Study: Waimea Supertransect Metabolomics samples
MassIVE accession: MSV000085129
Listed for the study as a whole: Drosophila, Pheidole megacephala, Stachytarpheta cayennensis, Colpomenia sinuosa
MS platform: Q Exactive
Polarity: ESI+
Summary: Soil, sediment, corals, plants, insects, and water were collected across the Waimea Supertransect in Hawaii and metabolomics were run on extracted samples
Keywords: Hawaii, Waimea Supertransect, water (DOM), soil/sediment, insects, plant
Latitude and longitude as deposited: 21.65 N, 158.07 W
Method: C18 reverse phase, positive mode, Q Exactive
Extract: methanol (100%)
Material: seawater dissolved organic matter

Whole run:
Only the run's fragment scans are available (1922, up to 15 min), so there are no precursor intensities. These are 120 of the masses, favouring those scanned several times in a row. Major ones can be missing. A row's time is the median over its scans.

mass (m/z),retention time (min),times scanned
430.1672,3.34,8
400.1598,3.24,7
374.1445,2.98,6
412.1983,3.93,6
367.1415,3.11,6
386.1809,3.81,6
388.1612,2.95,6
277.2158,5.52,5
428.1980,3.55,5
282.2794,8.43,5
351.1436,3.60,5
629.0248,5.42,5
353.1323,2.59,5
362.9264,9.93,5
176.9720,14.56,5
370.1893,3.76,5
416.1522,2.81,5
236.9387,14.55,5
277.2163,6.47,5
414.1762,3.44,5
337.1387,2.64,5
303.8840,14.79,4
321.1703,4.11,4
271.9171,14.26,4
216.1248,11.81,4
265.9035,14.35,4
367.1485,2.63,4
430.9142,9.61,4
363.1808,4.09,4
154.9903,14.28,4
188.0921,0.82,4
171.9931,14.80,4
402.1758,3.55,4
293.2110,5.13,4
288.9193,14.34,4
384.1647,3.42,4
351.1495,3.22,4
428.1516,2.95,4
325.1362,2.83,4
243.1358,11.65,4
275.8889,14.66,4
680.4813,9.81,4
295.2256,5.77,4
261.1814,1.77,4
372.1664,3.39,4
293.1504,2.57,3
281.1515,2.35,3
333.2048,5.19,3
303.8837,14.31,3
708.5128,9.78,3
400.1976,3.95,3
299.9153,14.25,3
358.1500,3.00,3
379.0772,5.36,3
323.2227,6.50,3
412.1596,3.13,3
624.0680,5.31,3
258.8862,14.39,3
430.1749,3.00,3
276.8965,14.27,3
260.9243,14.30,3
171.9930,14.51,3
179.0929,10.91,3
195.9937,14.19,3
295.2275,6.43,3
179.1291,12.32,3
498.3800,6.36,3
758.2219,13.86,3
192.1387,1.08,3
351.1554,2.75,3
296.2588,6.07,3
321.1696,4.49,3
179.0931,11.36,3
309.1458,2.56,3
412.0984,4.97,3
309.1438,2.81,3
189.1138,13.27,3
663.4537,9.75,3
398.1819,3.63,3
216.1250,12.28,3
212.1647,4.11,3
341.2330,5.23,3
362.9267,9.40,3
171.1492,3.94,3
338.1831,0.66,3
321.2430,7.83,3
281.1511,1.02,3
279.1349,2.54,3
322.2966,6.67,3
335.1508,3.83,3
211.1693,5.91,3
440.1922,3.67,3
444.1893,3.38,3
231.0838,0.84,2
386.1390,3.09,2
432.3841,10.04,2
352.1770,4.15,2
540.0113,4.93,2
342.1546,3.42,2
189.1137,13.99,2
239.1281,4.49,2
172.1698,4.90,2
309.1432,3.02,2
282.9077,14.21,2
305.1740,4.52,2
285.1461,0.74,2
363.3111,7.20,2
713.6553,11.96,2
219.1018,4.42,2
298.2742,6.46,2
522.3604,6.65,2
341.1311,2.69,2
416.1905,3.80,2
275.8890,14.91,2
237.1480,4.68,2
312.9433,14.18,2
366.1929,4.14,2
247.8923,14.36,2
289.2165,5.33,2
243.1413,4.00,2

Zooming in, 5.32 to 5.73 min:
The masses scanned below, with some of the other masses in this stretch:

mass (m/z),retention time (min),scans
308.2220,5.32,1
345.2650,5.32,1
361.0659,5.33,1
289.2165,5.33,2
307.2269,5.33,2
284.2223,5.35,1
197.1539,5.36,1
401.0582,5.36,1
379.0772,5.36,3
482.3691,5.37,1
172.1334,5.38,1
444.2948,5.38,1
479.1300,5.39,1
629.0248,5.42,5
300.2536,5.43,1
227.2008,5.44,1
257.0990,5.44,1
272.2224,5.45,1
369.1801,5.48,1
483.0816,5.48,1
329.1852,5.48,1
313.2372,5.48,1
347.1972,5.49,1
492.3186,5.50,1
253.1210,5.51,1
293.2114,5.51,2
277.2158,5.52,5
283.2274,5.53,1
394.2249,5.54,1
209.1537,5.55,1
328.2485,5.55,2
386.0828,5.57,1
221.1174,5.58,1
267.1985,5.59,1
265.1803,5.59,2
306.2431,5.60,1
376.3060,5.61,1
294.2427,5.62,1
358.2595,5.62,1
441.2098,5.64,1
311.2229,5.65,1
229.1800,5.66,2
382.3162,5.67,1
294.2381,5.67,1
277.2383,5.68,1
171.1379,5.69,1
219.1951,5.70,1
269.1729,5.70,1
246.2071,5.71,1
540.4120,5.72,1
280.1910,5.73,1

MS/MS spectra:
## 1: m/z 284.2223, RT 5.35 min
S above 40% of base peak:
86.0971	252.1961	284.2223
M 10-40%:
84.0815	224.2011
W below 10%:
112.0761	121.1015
C16H30NO3+; most likely C16H29NO3 as [M+H]+. No structure assigned. (p = 0.94).
Assigned peaks: m/z 84.0815 C5H10N+; m/z 86.0971 C5H12N+ (C11H18O3 lost); m/z 112.0761 C6H10NO+ (C10H20O2 lost); m/z 224.2011 C14H26NO+ (C2H4O2 lost); m/z 252.1961 C15H26NO2+ (CH4O lost); m/z 284.2223 precursor
Ranked candidates for C16H29NO3 [M+H]+: 0.16 O=C(O)CCCCCCCCCC(=O)N1CCCCC1 (in silico); 0.84 other

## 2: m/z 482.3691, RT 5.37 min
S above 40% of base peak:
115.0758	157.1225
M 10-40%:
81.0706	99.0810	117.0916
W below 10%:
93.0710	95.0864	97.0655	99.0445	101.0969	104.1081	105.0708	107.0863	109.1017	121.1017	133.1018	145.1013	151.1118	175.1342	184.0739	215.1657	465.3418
C24H52NO8+; most likely C24H48O8 as [M+NH4]+. No structure assigned. (p = 0.94).
Assigned peaks: m/z 81.0706 C6H9+; m/z 97.0655 C6H9O+; m/z 99.0810 C6H11O+; m/z 101.0969 C6H13O+; m/z 115.0758 C6H11O2+; m/z 117.0916 C6H13O2+; m/z 121.1017 C9H13+; m/z 133.1018 C10H13+; m/z 157.1225 C9H17O2+; m/z 175.1342 C9H19O3+; m/z 215.1657 C12H23O3+

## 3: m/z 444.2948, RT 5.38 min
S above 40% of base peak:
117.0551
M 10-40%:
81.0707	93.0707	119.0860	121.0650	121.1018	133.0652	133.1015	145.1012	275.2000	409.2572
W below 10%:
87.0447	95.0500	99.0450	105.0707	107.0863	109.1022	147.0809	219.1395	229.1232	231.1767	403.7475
Best ion formula, uncertain: C23H42NO7+. (p = 0.51).
Assigned peaks: m/z 81.0707 C6H9+; m/z 87.0447 C4H7O2+; m/z 93.0707 C7H9+; m/z 95.0500 C6H7O+; m/z 99.0450 C5H7O2+; m/z 105.0707 C8H9+; m/z 107.0863 C8H11+; m/z 109.1022 C8H13+; m/z 117.0551 C5H9O3+; m/z 119.0860 C9H11+; m/z 121.0650 C8H9O+; m/z 121.1018 C9H13+; m/z 133.0652 C9H9O+; m/z 133.1015 C10H13+; m/z 145.1012 C11H13+; m/z 147.0809 C10H11O+; m/z 219.1395 C14H19O2+; m/z 229.1232 C15H17O2+

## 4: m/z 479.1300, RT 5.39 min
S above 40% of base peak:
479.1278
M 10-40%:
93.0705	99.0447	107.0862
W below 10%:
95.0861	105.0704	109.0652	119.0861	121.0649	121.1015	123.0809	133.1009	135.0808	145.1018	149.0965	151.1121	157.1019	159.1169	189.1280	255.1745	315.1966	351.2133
Small ions: 159.1169 C12H15+, 157.1019 C12H13+, 145.1018 C11H13+, 135.0808 C9H11O+, 123.0809 C8H11O+, 121.1015 C9H13+, 119.0861 C9H11+, 109.0652 C7H9O+, 107.0862 C8H11+, 105.0704 C8H9+, 99.0447 C5H7O2+, 95.0861 C7H11+, 93.0705 C7H9+.

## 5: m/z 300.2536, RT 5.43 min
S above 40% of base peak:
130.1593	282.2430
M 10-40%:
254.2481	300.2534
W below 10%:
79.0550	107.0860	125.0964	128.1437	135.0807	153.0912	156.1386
C17H34NO3+; most likely C17H33NO3 as [M+H]+. No structure assigned. (p = 0.98). Class: Fatty Acyls.
Assigned peaks: m/z 107.0860 C8H11+; m/z 125.0964 C8H13O+ (C9H21NO2 lost); m/z 128.1437 C8H18N+ (C9H16O3 lost); m/z 130.1593 C8H20N+ (C9H14O3 lost); m/z 153.0912 C9H13O2+; m/z 254.2481 C16H32NO+ (CH2O2 lost); m/z 282.2430 C17H32NO2+ (H2O lost); m/z 300.2534 precursor
Ranked candidates for C17H33NO3 [M+H]+: 0.30 9-(octylamino)-9-oxononanoic acid, CCCCCCCCNC(=O)CCCCCCCC(=O)O; 0.09 CCCCN(CCCC)C(=O)CCCCCCCC(=O)O (in silico); 0.61 other

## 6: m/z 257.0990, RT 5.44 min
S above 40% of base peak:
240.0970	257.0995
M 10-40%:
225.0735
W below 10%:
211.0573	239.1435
C16H17OS+; most likely C16H16OS as [M+H]+. No structure assigned. (p = 0.90).
Assigned peaks: m/z 225.0735 C15H13S+ (CH4O lost); m/z 240.0970 C16H16S+•; m/z 257.0995 precursor
Ranked candidates for C16H16OS [M+H]+: 0.04 3-ethyl-8-methyl-6H-benzo[c]thiochromene 5-oxide, CCc1ccc2c(c1)S(=O)Cc1cc(C)ccc1-2; 0.03 2,9,9-trimethylthioxanthene 10-oxide, Cc1ccc2c(c1)C(C)(C)c1ccccc1S2=O; 0.03 CCc1ccc2c(c1)S(=O)c1cc(CC)ccc1-2 (in silico); 0.90 other

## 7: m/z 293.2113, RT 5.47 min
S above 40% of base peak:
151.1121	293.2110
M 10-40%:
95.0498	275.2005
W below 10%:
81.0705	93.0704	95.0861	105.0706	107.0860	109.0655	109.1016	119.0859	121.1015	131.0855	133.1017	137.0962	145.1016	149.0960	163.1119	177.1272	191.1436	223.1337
Ion formula C18H29O3+; adduct and structure open. (p = 1.00).
Assigned peaks: m/z 81.0705 C6H9+; m/z 93.0704 C7H9+; m/z 95.0498 C6H7O+ (C12H22O2 lost); m/z 95.0861 C7H11+ (C11H18O3 lost); m/z 105.0706 C8H9+ (C10H20O3 lost); m/z 107.0860 C8H11+ (C10H18O3 lost); m/z 109.0655 C7H9O+ (C11H20O2 lost); m/z 109.1016 C8H13+ (C10H16O3 lost); m/z 119.0859 C9H11+ (C9H18O3 lost); m/z 121.1015 C9H13+ (C9H16O3 lost); m/z 131.0855 C10H11+ (C8H18O3 lost); m/z 133.1017 C10H13+ (C8H16O3 lost); m/z 137.0962 C9H13O+ (C9H16O2 lost); m/z 145.1016 C11H13+ (C7H16O3 lost); m/z 149.0960 C10H13O+ (C8H16O2 lost); m/z 151.1121 C10H15O+ (C8H14O2 lost); m/z 163.1119 C11H15O+ (C7H14O2 lost); m/z 177.1272 C12H17O+ (C6H12O2 lost); m/z 191.1436 C13H19O+ (C5H10O2 lost); m/z 223.1337 C13H19O3+ (C5H10 lost); m/z 293.2110 precursor

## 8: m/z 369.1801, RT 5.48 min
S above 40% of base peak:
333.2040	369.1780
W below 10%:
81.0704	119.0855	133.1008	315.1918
C18H31ClNaO4+; most likely C18H31ClO4 as [M+Na]+. No structure assigned. (p = 0.97).
Assigned peaks: m/z 333.2040 C18H30NaO4+ (HCl lost); m/z 369.1780 precursor

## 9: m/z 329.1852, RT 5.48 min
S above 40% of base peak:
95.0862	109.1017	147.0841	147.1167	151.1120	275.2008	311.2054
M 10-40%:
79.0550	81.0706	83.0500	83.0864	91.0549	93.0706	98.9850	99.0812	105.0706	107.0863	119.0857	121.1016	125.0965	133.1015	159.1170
Small ions: 159.1170 C12H15+, 133.1015 C10H13+, 125.0965 C8H13O+, 121.1016 C9H13+, 119.0857 C9H11+, 109.1017 C8H13+, 107.0863 C8H11+, 105.0706 C8H9+, 99.0812 C6H11O+, 95.0862 C7H11+, 93.0706 C7H9+, 91.0549 C7H7+, 83.0864 C6H11+, 83.0500 C5H7O+, 81.0706 C6H9+, 79.0550 C6H7+.

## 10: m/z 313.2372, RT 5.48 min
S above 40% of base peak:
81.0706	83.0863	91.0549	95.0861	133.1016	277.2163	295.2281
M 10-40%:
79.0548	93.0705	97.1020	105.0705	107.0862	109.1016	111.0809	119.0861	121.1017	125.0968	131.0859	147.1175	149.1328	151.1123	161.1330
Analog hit: FA 18:2;O3 | [M+H-H2O]+ | delta +2.0157 | +H2. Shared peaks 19, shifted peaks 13. That gives C18H33O4+. The formula is firmer than the structure.
Assigned peaks: m/z 79.0548 C6H7+; m/z 81.0706 C6H9+; m/z 83.0863 C6H11+; m/z 91.0549 C7H7+; m/z 93.0705 C7H9+; m/z 95.0861 C7H11+; m/z 97.1020 C7H13+; m/z 105.0705 C8H9+; m/z 107.0862 C8H11+; m/z 109.1016 C8H13+; m/z 111.0809 C7H11O+; m/z 119.0861 C9H11+; m/z 121.1017 C9H13+ (C9H20O4 lost); m/z 125.0968 C8H13O+ (C10H20O3 lost); m/z 131.0859 C10H11+; m/z 133.1016 C10H13+; m/z 147.1175 C11H15+; m/z 149.1328 C11H17+ (C7H16O4 lost); m/z 151.1123 C10H15O+ (C8H18O3 lost); m/z 161.1330 C12H17+; m/z 277.2163 C18H29O2+ (2 H2O lost); m/z 295.2281 C18H31O3+ (H2O lost)

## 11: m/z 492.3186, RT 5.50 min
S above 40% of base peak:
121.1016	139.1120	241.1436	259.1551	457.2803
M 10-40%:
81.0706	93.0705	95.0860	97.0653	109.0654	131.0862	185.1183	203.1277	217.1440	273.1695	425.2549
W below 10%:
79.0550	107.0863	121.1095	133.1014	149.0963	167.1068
C24H46NO9+; most likely C24H42O9 as [M+NH4]+. No structure assigned. (p = 0.93).
Assigned peaks: m/z 79.0550 C6H7+; m/z 81.0706 C6H9+; m/z 93.0705 C7H9+; m/z 95.0860 C7H11+; m/z 97.0653 C6H9O+; m/z 107.0863 C8H11+; m/z 109.0654 C7H9O+; m/z 121.1016 C9H13+; m/z 131.0862 C10H11+; m/z 133.1014 C10H13+; m/z 139.1120 C9H15O+; m/z 149.0963 C10H13O+; m/z 167.1068 C10H15O2+; m/z 185.1183 C10H17O3+; m/z 217.1440 C11H21O4+; m/z 241.1436 C13H21O4+; m/z 259.1551 C13H23O5+; m/z 425.2549 C23H37O7+; m/z 457.2803 C24H41O8+ (H2O + NH3 lost)

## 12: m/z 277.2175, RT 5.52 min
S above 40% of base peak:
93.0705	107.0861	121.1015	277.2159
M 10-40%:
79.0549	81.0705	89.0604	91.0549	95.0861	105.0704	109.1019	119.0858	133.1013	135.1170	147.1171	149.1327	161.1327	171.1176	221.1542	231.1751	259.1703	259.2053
Ion formula C18H29O2+; adduct and structure open. (p = 1.00).
Assigned peaks: m/z 79.0549 C6H7+ (C12H22O2 lost); m/z 81.0705 C6H9+ (C12H20O2 lost); m/z 91.0549 C7H7+ (C11H22O2 lost); m/z 93.0705 C7H9+ (C11H20O2 lost); m/z 95.0861 C7H11+ (C11H18O2 lost); m/z 105.0704 C8H9+ (C10H20O2 lost); m/z 107.0861 C8H11+ (C10H18O2 lost); m/z 109.1019 C8H13+ (C10H16O2 lost); m/z 119.0858 C9H11+ (C9H18O2 lost); m/z 121.1015 C9H13+ (C9H16O2 lost); m/z 133.1013 C10H13+ (C8H16O2 lost); m/z 135.1170 C10H15+ (C8H14O2 lost); m/z 147.1171 C11H15+ (C7H14O2 lost); m/z 149.1327 C11H17+ (C7H12O2 lost); m/z 161.1327 C12H17+ (C6H12O2 lost); m/z 221.1542 C14H21O2+ (C4H8 lost); m/z 231.1751 C16H23O+ (C2H6O lost); m/z 277.2159 precursor

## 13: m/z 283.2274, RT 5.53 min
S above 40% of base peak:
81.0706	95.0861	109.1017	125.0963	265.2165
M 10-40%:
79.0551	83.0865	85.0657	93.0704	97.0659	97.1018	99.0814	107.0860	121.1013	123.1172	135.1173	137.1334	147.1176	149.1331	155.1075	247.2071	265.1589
Ion formula C17H31O3+; adduct and structure open. (p = 0.99).
Assigned peaks: m/z 79.0551 C6H7+; m/z 81.0706 C6H9+; m/z 83.0865 C6H11+; m/z 85.0657 C5H9O+ (C12H22O2 lost); m/z 93.0704 C7H9+ (C10H22O3 lost); m/z 95.0861 C7H11+ (C10H20O3 lost); m/z 97.0659 C6H9O+ (C11H22O2 lost); m/z 97.1018 C7H13+ (C10H18O3 lost); m/z 99.0814 C6H11O+ (C11H20O2 lost); m/z 107.0860 C8H11+ (C9H20O3 lost); m/z 109.1017 C8H13+ (C9H18O3 lost); m/z 121.1013 C9H13+ (C8H18O3 lost); m/z 123.1172 C9H15+ (C8H16O3 lost); m/z 125.0963 C8H13O+ (C9H18O2 lost); m/z 135.1173 C10H15+ (C7H16O3 lost); m/z 137.1334 C10H17+ (C7H14O3 lost); m/z 147.1176 C11H15+; m/z 149.1331 C11H17+ (C6H14O3 lost); m/z 155.1075 C9H15O2+ (C8H16O lost); m/z 247.2071 C17H27O+ (2 H2O lost); m/z 265.2165 C17H29O2+ (H2O lost)

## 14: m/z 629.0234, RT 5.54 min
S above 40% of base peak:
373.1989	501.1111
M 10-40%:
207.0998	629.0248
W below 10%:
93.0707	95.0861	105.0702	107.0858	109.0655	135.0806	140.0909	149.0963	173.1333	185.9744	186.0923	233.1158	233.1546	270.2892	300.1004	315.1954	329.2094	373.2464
Small ions: 173.1333 C13H17+, 109.0655 C7H9O+, 95.0861 C7H11+, 93.0707 C7H9+.

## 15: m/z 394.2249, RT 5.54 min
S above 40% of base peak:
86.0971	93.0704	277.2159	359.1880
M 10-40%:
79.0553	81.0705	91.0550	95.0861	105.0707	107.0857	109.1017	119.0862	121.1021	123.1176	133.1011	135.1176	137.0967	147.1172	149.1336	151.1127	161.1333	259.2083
Mass differences fit H2O + NH3 to 359.1880. Small ions: 161.1333 C12H17+, 151.1127 C10H15O+, 149.1336 C11H17+, 147.1172 C11H15+, 137.0967 C9H13O+, 135.1176 C10H15+, 133.1011 C10H13+, 123.1176 C9H15+, 121.1021 C9H13+, 119.0862 C9H11+, 109.1017 C8H13+, 107.0857 C8H11+, 105.0707 C8H9+, 95.0861 C7H11+, 93.0704 C7H9+, 91.0550 C7H7+, 86.0971 C5H12N+, 81.0705 C6H9+, 79.0553 C6H7+.

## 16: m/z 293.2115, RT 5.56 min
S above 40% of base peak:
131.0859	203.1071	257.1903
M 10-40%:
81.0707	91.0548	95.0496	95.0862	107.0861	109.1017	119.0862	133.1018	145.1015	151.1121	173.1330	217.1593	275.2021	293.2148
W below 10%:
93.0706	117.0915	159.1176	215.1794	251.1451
Ion formula C18H29O3+; adduct and structure open. (p = 1.00).
Assigned peaks: m/z 81.0707 C6H9+; m/z 91.0548 C7H7+; m/z 93.0706 C7H9+; m/z 95.0496 C6H7O+ (C12H22O2 lost); m/z 95.0862 C7H11+ (C11H18O3 lost); m/z 107.0861 C8H11+ (C10H18O3 lost); m/z 109.1017 C8H13+ (C10H16O3 lost); m/z 117.0915 C6H13O2+ (C12H16O lost); m/z 119.0862 C9H11+ (C9H18O3 lost); m/z 131.0859 C10H11+ (C8H18O3 lost); m/z 133.1018 C10H13+ (C8H16O3 lost); m/z 145.1015 C11H13+ (C7H16O3 lost); m/z 151.1121 C10H15O+ (C8H14O2 lost); m/z 159.1176 C12H15+ (C6H14O3 lost); m/z 173.1330 C13H17+ (C5H12O3 lost); m/z 217.1593 C15H21O+ (C3H8O2 lost); m/z 257.1903 C18H25O+ (2 H2O lost); m/z 275.2021 C18H27O2+ (H2O lost); m/z 293.2148 precursor

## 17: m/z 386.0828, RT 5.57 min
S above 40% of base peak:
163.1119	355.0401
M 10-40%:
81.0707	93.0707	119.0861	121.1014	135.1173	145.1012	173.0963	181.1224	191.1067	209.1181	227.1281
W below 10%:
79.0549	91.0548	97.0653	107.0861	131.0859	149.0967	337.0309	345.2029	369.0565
Small ions: 149.0967 C10H13O+, 145.1012 C11H13+, 135.1173 C10H15+, 131.0859 C10H11+, 121.1014 C9H13+, 119.0861 C9H11+, 107.0861 C8H11+, 97.0653 C6H9O+, 93.0707 C7H9+, 91.0548 C7H7+, 81.0707 C6H9+, 79.0549 C6H7+.

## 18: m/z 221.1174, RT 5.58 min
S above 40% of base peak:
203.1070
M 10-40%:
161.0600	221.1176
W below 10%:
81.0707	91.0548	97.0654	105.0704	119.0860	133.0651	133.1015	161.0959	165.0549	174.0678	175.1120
C13H17O3+; most likely C13H16O3 as [M+H]+. No structure assigned. (p = 0.92).
Assigned peaks: m/z 97.0654 C6H9O+ (C7H8O2 lost); m/z 105.0704 C8H9+ (C5H8O3 lost); m/z 133.0651 C9H9O+ (C4H8O2 lost); m/z 161.0600 C10H9O2+ (C3H8O lost); m/z 203.1070 C13H15O2+ (H2O lost); m/z 221.1176 precursor

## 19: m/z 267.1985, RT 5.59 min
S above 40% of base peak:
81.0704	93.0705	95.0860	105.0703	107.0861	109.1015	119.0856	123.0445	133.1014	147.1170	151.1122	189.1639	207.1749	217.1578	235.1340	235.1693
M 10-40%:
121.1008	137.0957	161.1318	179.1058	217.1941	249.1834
Unknown.

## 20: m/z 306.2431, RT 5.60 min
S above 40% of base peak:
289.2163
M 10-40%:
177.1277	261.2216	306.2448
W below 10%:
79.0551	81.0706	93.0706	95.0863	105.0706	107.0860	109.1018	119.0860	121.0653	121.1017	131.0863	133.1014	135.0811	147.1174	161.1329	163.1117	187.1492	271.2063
Ion formula C19H32NO2+; adduct and structure open. (p = 0.97).
Assigned peaks: m/z 81.0706 C6H9+; m/z 93.0706 C7H9+; m/z 95.0863 C7H11+; m/z 105.0706 C8H9+; m/z 107.0860 C8H11+ (C11H21NO2 lost); m/z 119.0860 C9H11+ (C10H21NO2 lost); m/z 121.0653 C8H9O+ (C11H23NO lost); m/z 133.1014 C10H13+ (C9H19NO2 lost); m/z 135.0811 C9H11O+ (C10H21NO lost); m/z 161.1329 C12H17+ (C7H15NO2 lost); m/z 163.1117 C11H15O+ (C8H17NO lost); m/z 177.1277 C12H17O+ (C7H15NO lost); m/z 261.2216 C18H29O+ (CH3NO lost); m/z 271.2063 C19H27O+ (H2O + NH3 lost); m/z 289.2163 C19H29O2+ (NH3 lost); m/z 306.2448 precursor

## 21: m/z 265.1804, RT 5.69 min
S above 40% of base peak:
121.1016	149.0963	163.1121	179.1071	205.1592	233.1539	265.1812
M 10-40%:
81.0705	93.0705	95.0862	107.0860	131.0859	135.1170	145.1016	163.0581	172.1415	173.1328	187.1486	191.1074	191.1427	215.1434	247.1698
C16H25O3+; most likely C16H24O3 as [M+H]+. No structure assigned. (p = 0.84).
Assigned peaks: m/z 81.0705 C6H9+ (C10H16O3 lost); m/z 93.0705 C7H9+ (C9H16O3 lost); m/z 95.0862 C7H11+ (C9H14O3 lost); m/z 107.0860 C8H11+ (C8H14O3 lost); m/z 121.1016 C9H13+ (C7H12O3 lost); m/z 131.0859 C10H11+ (C6H14O3 lost); m/z 135.1170 C10H15+ (C6H10O3 lost); m/z 145.1016 C11H13+ (C5H12O3 lost); m/z 149.0963 C10H13O+ (C6H12O2 lost); m/z 163.1121 C11H15O+ (C5H10O2 lost); m/z 173.1328 C13H17+ (C3H8O3 lost); m/z 179.1071 C11H15O2+ (C5H10O lost); m/z 187.1486 C14H19+ (C2H6O3 lost); m/z 191.1074 C12H15O2+ (C4H10O lost); m/z 205.1592 C14H21O+ (C2H4O2 lost); m/z 215.1434 C15H19O+; m/z 233.1539 C15H21O2+ (CH4O lost); m/z 247.1698 C16H23O2+ (H2O lost); m/z 265.1812 precursor

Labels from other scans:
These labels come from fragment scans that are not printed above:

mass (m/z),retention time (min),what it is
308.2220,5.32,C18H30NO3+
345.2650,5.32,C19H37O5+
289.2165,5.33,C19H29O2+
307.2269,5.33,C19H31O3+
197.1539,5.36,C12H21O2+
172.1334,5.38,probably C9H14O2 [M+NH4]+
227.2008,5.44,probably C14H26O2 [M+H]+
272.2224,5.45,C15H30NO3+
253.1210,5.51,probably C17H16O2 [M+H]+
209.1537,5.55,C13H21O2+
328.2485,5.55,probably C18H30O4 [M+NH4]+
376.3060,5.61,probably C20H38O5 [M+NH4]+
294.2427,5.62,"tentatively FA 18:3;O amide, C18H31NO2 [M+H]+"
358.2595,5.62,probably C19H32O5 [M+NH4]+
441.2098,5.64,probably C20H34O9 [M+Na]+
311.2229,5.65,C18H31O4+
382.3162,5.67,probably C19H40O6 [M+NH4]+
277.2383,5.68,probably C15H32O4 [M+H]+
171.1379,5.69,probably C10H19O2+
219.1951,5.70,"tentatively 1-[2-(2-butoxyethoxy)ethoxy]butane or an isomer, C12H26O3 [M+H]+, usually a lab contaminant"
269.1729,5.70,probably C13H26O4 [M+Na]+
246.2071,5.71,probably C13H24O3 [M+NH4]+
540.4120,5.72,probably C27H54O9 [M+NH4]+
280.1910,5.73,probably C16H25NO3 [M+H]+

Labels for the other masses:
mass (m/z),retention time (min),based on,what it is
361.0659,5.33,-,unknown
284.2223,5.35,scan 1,probably C16H29NO3 [M+H]+
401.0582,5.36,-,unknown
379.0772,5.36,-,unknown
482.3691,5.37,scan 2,probably C24H48O8 [M+NH4]+
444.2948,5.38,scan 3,tentatively C23H42NO7+
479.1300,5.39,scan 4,unknown
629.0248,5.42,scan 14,unknown
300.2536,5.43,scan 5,probably C17H33NO3 [M+H]+
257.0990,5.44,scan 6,probably C16H16OS [M+H]+
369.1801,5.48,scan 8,probably C18H31ClO4 [M+Na]+
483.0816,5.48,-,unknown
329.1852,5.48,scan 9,unknown
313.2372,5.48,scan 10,C18H33O4+
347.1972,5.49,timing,probably [M+H]+ of the molecule that gives 369.1801 (C18H31ClO4)
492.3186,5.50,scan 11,probably C24H42O9 [M+NH4]+
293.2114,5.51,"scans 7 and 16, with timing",probably [M+H-H2O]+ of the molecule that gives 328.2485 (C18H30O4)
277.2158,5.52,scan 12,C18H29O2+
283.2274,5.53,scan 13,C17H31O3+
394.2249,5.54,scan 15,unknown
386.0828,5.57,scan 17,unknown
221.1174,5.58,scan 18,probably C13H16O3 [M+H]+
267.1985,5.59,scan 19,unknown
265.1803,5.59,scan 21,probably C16H24O3 [M+H]+
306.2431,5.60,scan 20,C19H32NO2+
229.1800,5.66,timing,probably [M+H]+ of the molecule that gives 246.2071 (C13H24O3)
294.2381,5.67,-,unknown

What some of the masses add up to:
- At 5.48 min, 2 masses probably come from one molecule, C18H31ClO4: 369.1801 [M+Na]+ and 347.1972 [M+H]+.
- At 5.55 min, 2 masses probably come from one molecule, C18H30O4: 328.2485 [M+NH4]+ and 293.2114 [M+H-H2O]+.
- At 5.71 min, 2 masses probably come from one molecule, C13H24O3: 246.2071 [M+NH4]+ and 229.1800 [M+H]+.